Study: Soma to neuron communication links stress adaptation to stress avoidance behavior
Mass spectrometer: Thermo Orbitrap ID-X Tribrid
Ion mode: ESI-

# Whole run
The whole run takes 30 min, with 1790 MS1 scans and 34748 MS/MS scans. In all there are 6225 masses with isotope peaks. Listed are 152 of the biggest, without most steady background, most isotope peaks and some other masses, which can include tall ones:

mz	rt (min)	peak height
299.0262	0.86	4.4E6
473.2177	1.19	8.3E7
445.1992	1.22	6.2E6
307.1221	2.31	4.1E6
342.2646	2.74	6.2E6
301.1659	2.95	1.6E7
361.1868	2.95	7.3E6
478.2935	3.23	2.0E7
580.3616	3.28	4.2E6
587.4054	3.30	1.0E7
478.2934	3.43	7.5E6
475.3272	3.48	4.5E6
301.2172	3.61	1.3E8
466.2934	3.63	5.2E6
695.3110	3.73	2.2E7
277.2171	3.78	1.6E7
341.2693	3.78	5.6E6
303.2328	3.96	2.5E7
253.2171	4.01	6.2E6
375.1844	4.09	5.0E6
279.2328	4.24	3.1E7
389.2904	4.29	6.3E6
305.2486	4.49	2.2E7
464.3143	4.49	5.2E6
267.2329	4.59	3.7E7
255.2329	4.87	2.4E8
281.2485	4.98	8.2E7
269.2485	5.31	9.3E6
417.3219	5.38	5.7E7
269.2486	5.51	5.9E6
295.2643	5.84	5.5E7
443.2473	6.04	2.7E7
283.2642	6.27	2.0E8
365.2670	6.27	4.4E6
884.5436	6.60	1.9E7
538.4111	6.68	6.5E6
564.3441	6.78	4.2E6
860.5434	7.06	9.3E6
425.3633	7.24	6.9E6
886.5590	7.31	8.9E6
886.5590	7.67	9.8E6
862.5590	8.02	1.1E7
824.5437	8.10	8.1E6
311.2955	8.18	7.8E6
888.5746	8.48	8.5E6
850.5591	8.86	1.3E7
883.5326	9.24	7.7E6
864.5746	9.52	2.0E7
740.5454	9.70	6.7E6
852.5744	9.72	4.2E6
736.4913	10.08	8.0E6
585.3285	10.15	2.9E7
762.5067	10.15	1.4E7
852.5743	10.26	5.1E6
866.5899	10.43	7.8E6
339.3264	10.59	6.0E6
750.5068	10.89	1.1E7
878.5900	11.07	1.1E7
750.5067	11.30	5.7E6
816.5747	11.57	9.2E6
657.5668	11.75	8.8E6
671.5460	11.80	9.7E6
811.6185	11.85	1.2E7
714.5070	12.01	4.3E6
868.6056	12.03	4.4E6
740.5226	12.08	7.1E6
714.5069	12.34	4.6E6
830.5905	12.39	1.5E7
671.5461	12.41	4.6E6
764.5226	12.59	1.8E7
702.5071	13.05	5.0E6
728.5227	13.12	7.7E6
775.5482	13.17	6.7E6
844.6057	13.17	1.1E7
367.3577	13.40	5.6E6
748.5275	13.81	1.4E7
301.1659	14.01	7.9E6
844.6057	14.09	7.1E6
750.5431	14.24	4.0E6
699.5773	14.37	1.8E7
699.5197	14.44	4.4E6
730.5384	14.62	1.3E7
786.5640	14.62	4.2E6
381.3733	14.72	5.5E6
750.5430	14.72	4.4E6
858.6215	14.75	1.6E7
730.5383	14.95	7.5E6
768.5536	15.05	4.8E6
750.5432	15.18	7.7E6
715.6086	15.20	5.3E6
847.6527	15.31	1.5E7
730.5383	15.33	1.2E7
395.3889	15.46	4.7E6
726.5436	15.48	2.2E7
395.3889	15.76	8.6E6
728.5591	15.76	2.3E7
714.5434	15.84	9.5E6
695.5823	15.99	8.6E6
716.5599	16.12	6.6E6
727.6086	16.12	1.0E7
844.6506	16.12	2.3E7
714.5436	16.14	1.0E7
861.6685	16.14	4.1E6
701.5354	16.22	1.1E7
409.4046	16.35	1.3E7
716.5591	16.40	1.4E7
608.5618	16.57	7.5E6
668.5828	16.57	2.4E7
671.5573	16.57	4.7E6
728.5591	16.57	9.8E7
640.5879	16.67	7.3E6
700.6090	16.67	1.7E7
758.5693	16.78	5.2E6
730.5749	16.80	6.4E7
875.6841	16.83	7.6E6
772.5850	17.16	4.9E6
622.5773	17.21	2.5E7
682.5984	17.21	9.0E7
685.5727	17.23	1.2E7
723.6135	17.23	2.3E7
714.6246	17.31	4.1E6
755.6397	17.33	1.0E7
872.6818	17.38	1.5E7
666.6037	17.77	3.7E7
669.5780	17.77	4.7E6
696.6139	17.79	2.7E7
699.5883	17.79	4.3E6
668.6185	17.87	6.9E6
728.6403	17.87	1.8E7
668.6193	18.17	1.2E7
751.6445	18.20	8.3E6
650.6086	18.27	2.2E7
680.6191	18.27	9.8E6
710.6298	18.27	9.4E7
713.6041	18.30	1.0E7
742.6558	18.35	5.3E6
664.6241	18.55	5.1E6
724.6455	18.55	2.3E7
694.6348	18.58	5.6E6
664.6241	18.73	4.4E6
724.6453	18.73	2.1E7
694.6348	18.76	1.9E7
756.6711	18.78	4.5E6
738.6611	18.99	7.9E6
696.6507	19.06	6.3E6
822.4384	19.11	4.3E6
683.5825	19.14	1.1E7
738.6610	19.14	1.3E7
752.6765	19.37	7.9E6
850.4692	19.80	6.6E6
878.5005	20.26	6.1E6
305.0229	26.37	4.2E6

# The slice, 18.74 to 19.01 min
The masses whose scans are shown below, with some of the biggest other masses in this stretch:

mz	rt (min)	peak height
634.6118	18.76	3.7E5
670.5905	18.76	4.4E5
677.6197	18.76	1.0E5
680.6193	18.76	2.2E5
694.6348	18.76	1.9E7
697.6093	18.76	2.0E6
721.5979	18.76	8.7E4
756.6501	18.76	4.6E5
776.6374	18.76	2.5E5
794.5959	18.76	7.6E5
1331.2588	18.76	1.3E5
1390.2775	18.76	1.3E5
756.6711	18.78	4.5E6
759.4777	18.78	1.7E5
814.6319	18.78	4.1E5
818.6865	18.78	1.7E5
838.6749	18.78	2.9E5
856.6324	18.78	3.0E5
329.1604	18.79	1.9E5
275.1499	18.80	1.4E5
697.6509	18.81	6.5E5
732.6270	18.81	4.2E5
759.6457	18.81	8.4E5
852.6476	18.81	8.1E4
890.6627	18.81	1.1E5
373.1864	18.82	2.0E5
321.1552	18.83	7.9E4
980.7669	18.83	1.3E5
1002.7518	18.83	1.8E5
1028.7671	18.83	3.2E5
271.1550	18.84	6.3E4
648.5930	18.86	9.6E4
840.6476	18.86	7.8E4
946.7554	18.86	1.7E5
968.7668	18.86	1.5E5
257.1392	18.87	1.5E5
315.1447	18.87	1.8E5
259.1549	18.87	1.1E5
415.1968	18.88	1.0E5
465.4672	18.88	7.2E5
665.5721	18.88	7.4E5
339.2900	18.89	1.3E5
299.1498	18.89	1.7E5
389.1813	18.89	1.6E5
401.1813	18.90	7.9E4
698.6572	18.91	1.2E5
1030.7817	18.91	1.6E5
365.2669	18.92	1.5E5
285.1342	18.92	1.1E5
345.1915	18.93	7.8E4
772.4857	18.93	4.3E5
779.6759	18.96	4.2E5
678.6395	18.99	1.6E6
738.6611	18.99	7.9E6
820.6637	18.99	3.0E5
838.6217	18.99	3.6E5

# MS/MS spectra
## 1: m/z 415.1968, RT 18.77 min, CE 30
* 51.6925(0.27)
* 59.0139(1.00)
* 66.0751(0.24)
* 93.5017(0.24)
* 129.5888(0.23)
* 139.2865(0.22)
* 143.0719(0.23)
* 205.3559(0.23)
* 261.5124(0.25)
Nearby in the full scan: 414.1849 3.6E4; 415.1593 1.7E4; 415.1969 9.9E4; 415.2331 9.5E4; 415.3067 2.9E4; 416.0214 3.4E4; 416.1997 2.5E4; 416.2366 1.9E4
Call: The ion is C20H31O9-. This scan alone may not settle the call. Some main peaks are unassigned, so the spectrum may be mixed. The spectrum may be mixed.

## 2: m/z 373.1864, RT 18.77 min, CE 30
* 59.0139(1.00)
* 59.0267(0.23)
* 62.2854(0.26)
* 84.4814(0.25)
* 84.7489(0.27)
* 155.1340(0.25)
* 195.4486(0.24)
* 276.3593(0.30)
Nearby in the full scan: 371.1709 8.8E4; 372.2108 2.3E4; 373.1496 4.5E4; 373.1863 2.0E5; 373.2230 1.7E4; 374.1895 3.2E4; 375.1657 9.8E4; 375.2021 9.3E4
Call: Best ion formula, uncertain: C18H29O8-. Some main peaks are unassigned, so the spectrum may be mixed.

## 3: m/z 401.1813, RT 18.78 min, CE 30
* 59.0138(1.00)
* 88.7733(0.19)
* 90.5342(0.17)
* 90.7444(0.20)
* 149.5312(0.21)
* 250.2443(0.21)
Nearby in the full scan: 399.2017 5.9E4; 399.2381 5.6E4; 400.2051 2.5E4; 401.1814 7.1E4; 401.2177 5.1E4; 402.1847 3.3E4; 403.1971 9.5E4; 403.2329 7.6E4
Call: The ion is C19H29O9-. This scan alone may not settle the call.
Peak formulas, by exact mass: 59.0138 = C2H3O2-

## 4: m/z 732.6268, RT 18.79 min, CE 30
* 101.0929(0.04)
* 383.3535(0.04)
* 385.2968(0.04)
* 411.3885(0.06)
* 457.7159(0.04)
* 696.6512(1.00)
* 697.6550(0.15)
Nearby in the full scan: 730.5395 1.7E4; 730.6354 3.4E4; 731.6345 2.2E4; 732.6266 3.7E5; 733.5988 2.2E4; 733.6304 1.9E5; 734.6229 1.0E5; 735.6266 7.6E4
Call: C43H87ClNO5-; most likely C43H87NO5 as [M+Cl]-. No structure assigned.
Peak formulas, by exact mass: 383.3535 = C24H47O3-; 696.6512 = C43H86NO5- (HCl lost)

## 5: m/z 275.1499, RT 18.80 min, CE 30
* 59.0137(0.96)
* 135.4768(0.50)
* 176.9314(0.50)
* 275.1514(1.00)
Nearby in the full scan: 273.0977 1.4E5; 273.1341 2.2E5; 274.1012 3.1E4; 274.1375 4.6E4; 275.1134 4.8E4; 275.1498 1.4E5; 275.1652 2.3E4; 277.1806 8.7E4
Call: The ion is C13H23O6-. This scan alone may not settle the call.

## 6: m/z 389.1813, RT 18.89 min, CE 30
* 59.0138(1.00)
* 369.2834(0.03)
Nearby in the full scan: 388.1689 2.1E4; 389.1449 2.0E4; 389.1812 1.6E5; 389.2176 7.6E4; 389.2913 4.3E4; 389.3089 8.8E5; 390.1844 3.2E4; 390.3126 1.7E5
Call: The ion is C18H29O9-.
Peak formulas, by exact mass: 59.0138 = C2H3O2-

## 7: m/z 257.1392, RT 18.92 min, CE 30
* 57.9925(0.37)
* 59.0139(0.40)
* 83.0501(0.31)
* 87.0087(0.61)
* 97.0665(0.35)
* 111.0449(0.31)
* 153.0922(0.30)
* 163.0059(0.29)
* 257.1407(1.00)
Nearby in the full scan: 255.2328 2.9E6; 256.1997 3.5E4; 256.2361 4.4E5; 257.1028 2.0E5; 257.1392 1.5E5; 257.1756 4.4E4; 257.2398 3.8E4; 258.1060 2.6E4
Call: The ion is C13H21O5-.
Peak formulas, by exact mass: 59.0139 = C2H3O2-; 83.0501 = C5H7O-; 87.0087 = C3H3O3-; 97.0665 = C6H9O-; 111.0449 = C6H7O2-; 153.0922 = C9H13O2-; 257.1407 = C13H21O5- precursor

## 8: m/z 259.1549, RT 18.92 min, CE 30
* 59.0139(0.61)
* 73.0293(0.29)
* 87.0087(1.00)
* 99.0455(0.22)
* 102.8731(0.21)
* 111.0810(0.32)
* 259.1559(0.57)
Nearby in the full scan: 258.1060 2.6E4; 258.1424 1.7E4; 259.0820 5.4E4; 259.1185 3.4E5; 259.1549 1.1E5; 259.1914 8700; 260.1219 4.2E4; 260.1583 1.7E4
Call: The ion is C13H23O5-.
Peak formulas, by exact mass: 59.0139 = C2H3O2-; 73.0293 = C3H5O2-; 87.0087 = C3H3O3-; 99.0455 = C5H7O2-; 111.0810 = C7H11O-; 259.1559 = C13H23O5- precursor

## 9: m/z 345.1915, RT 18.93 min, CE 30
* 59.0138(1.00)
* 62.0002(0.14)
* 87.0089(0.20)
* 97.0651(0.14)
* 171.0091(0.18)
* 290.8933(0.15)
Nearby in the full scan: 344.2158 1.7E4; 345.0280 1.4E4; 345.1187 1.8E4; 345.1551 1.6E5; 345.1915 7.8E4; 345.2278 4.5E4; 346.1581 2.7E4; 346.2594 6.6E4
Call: The ion is C17H29O7-.
Peak formulas, by exact mass: 59.0138 = C2H3O2-; 87.0089 = C3H3O3-; 97.0651 = C6H9O-

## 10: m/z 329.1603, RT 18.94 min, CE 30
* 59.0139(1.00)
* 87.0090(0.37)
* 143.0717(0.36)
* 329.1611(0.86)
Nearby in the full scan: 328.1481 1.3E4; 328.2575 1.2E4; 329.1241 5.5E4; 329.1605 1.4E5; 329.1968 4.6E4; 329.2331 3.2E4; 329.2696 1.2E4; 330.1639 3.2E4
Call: Best ion formula, uncertain: C16H25O7-. This scan alone may not settle the call. The spectrum may be mixed.
Peak formulas, by exact mass: 59.0139 = C2H3O2-; 87.0090 = C3H3O3-; 143.0717 = C7H11O3-; 329.1611 = C16H25O7- precursor

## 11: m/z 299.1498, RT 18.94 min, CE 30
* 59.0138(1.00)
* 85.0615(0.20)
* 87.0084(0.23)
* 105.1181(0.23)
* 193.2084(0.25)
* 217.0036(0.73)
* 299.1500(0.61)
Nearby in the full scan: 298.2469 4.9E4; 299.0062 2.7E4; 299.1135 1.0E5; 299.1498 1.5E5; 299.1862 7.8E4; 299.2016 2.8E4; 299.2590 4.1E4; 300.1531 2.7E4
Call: The ion is C15H23O6-. Another ion of the same compound would help confirm this. The spectrum may be mixed.

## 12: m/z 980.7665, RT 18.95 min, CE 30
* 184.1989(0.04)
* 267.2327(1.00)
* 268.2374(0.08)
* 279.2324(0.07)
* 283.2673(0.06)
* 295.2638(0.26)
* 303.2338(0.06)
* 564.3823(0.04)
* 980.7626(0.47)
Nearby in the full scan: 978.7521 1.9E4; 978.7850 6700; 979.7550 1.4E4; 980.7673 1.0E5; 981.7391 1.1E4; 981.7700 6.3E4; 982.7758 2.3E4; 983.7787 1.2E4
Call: C57H107NO9P-; most likely C57H108NO9P as [M-H]-. No structure assigned. This scan alone may not settle the call.
Peak formulas, by exact mass: 267.2327 = C17H31O2-; 279.2324 = C18H31O2-; 295.2638 = C19H35O2-; 303.2338 = C20H31O2-; 564.3823 = C32H55NO5P-; 980.7626 = C57H107NO9P- precursor

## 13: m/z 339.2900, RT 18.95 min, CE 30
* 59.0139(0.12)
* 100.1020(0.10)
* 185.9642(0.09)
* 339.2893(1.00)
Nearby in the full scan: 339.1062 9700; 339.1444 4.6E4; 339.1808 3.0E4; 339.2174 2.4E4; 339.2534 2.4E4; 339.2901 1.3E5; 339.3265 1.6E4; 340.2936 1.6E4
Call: Best ion formula, uncertain: C21H39O3-. This scan alone may not settle the call. The spectrum may be mixed.

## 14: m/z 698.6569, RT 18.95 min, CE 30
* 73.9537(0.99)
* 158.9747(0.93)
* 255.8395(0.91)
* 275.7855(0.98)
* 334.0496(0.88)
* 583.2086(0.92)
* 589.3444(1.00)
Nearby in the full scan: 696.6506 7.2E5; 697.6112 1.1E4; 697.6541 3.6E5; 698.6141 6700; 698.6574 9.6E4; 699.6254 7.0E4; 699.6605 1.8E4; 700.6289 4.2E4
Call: Best ion formula, uncertain: C43H86NO5-. The selected precursor is its M+2 isotope peak.

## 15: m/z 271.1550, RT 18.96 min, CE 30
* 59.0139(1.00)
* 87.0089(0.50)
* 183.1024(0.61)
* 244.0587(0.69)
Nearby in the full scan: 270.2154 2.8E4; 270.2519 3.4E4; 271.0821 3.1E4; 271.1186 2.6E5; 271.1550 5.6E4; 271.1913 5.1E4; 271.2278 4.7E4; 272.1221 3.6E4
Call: Best ion formula, uncertain: C14H23O5-. The spectrum may be mixed.
Peak formulas, by exact mass: 59.0139 = C2H3O2-; 87.0089 = C3H3O3-; 183.1024 = C10H15O3- (C4H8O2 lost)

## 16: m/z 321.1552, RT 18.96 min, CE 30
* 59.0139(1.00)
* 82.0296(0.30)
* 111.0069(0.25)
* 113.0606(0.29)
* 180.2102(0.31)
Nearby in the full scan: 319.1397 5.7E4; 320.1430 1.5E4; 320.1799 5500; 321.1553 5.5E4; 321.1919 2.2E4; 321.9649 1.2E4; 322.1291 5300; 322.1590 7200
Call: Best ion formula, uncertain: C14H25O8-.
Peak formulas, by exact mass: 59.0139 = C2H3O2-; 113.0606 = C6H9O2-

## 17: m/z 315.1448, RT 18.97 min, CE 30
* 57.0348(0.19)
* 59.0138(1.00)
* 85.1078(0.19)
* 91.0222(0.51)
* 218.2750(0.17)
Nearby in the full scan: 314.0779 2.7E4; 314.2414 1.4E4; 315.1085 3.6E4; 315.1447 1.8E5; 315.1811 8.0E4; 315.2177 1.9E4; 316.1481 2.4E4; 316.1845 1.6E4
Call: The ion is C15H23O7-. This scan alone may not settle the call.
Peak formulas, by exact mass: 57.0348 = C3H5O-; 59.0138 = C2H3O2-

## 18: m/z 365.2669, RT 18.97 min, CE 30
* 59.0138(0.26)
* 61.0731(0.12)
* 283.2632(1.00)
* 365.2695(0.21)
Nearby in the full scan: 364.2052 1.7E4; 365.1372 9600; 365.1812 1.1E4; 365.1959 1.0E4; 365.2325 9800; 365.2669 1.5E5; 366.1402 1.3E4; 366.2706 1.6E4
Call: Best ion formula, uncertain: C20H38NaO4-. Another ion of the same compound would help confirm this.
Peak formulas, by exact mass: 59.0138 = C2H3O2-; 283.2632 = C18H35O2- (C2H3NaO2 lost); 365.2695 = C20H38NaO4- precursor

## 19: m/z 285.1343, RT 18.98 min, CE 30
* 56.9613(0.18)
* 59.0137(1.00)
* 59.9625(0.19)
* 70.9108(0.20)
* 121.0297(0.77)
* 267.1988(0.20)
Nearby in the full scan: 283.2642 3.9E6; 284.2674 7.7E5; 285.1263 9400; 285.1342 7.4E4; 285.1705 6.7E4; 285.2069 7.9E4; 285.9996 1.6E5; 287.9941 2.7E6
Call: Best ion formula, uncertain: C14H21O6-. The spectrum may be mixed.
Peak formulas, by exact mass: 59.0137 = C2H3O2-; 121.0297 = C7H5O2-

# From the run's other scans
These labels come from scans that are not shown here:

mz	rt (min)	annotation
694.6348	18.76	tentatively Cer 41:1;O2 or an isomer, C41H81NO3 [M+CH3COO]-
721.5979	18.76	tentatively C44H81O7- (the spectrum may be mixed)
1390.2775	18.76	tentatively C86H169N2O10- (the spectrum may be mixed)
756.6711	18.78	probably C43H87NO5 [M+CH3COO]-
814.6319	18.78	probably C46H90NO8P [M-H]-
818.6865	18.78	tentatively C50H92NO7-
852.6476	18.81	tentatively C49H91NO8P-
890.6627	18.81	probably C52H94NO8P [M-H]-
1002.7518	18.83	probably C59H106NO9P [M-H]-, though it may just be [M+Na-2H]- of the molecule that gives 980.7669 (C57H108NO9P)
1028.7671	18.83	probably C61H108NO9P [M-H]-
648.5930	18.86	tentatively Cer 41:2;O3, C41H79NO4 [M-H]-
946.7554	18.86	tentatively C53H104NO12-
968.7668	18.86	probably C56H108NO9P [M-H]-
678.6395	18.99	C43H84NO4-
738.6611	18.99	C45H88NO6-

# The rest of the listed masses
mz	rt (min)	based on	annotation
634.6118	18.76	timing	probably [M-H]- of the molecule that gives 694.6348 (tentatively Cer 41:1;O2 or an isomer)
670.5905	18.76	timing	probably [M+Cl]- of the molecule that gives 694.6348 (tentatively Cer 41:1;O2 or an isomer)
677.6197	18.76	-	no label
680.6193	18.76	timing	probably [M+HCOO]- of the molecule that gives 694.6348 (tentatively Cer 41:1;O2 or an isomer)
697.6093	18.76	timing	probably [M+NO3]- of the molecule that gives 694.6348 (tentatively Cer 41:1;O2 or an isomer)
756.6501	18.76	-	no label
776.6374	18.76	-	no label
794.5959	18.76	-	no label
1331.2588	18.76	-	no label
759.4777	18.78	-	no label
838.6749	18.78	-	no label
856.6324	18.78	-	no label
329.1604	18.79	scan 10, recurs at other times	tentatively C16H25O7- (the spectrum may be mixed) (perhaps background, or a peak's tail)
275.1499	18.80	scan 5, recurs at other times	probably C13H23O6- (perhaps background, or a peak's tail)
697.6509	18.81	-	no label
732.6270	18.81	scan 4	probably C43H87NO5 [M+Cl]-
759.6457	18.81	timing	probably [M+NO3]- of the molecule that gives 732.6270 (C43H87NO5)
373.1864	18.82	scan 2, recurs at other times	tentatively C18H29O8- (the spectrum may be mixed) (perhaps background, or a peak's tail)
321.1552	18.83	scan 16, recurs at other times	tentatively C14H25O8- (perhaps background, or a peak's tail)
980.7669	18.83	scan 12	probably C57H108NO9P [M-H]-
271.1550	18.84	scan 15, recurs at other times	tentatively C14H23O5- (the spectrum may be mixed) (perhaps background, or a peak's tail)
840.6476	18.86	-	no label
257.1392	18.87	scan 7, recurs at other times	C13H21O5- (perhaps background, or a peak's tail)
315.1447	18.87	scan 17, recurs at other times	probably C15H23O7- (perhaps background, or a peak's tail)
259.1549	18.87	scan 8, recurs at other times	C13H23O5- (perhaps background, or a peak's tail)
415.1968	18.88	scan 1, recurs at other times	probably C20H31O9- (the spectrum may be mixed) (perhaps background, or a peak's tail)
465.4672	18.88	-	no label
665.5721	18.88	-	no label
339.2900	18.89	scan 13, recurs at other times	tentatively C21H39O3- (the spectrum may be mixed) (perhaps background, or a peak's tail)
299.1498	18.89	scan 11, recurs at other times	probably C15H23O6- (the spectrum may be mixed) (perhaps background, or a peak's tail)
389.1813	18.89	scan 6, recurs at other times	C18H29O9- (perhaps background, or a peak's tail)
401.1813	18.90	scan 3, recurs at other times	probably C19H29O9- (perhaps background, or a peak's tail)
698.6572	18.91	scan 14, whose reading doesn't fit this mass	no label
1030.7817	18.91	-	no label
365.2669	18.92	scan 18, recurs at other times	tentatively C20H38NaO4- (perhaps background, or a peak's tail)
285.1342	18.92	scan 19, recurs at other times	tentatively C14H21O6- (the spectrum may be mixed) (perhaps background, or a peak's tail)
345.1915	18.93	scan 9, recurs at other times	C17H29O7- (perhaps background, or a peak's tail)
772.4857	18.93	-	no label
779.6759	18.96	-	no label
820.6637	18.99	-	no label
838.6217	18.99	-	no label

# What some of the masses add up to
- At 18.76 min, 5 masses probably come from one molecule, tentatively Cer 41:1;O2 or an isomer (C41H81NO3): 694.6348 [M+CH3COO]-, 634.6118 [M-H]-, 680.6193 [M+HCOO]-, 670.5905 [M+Cl]- and 697.6093 [M+NO3]-.
- At 18.81 min, 2 masses probably come from one molecule, C43H87NO5: 732.6270 [M+Cl]- and 759.6457 [M+NO3]-.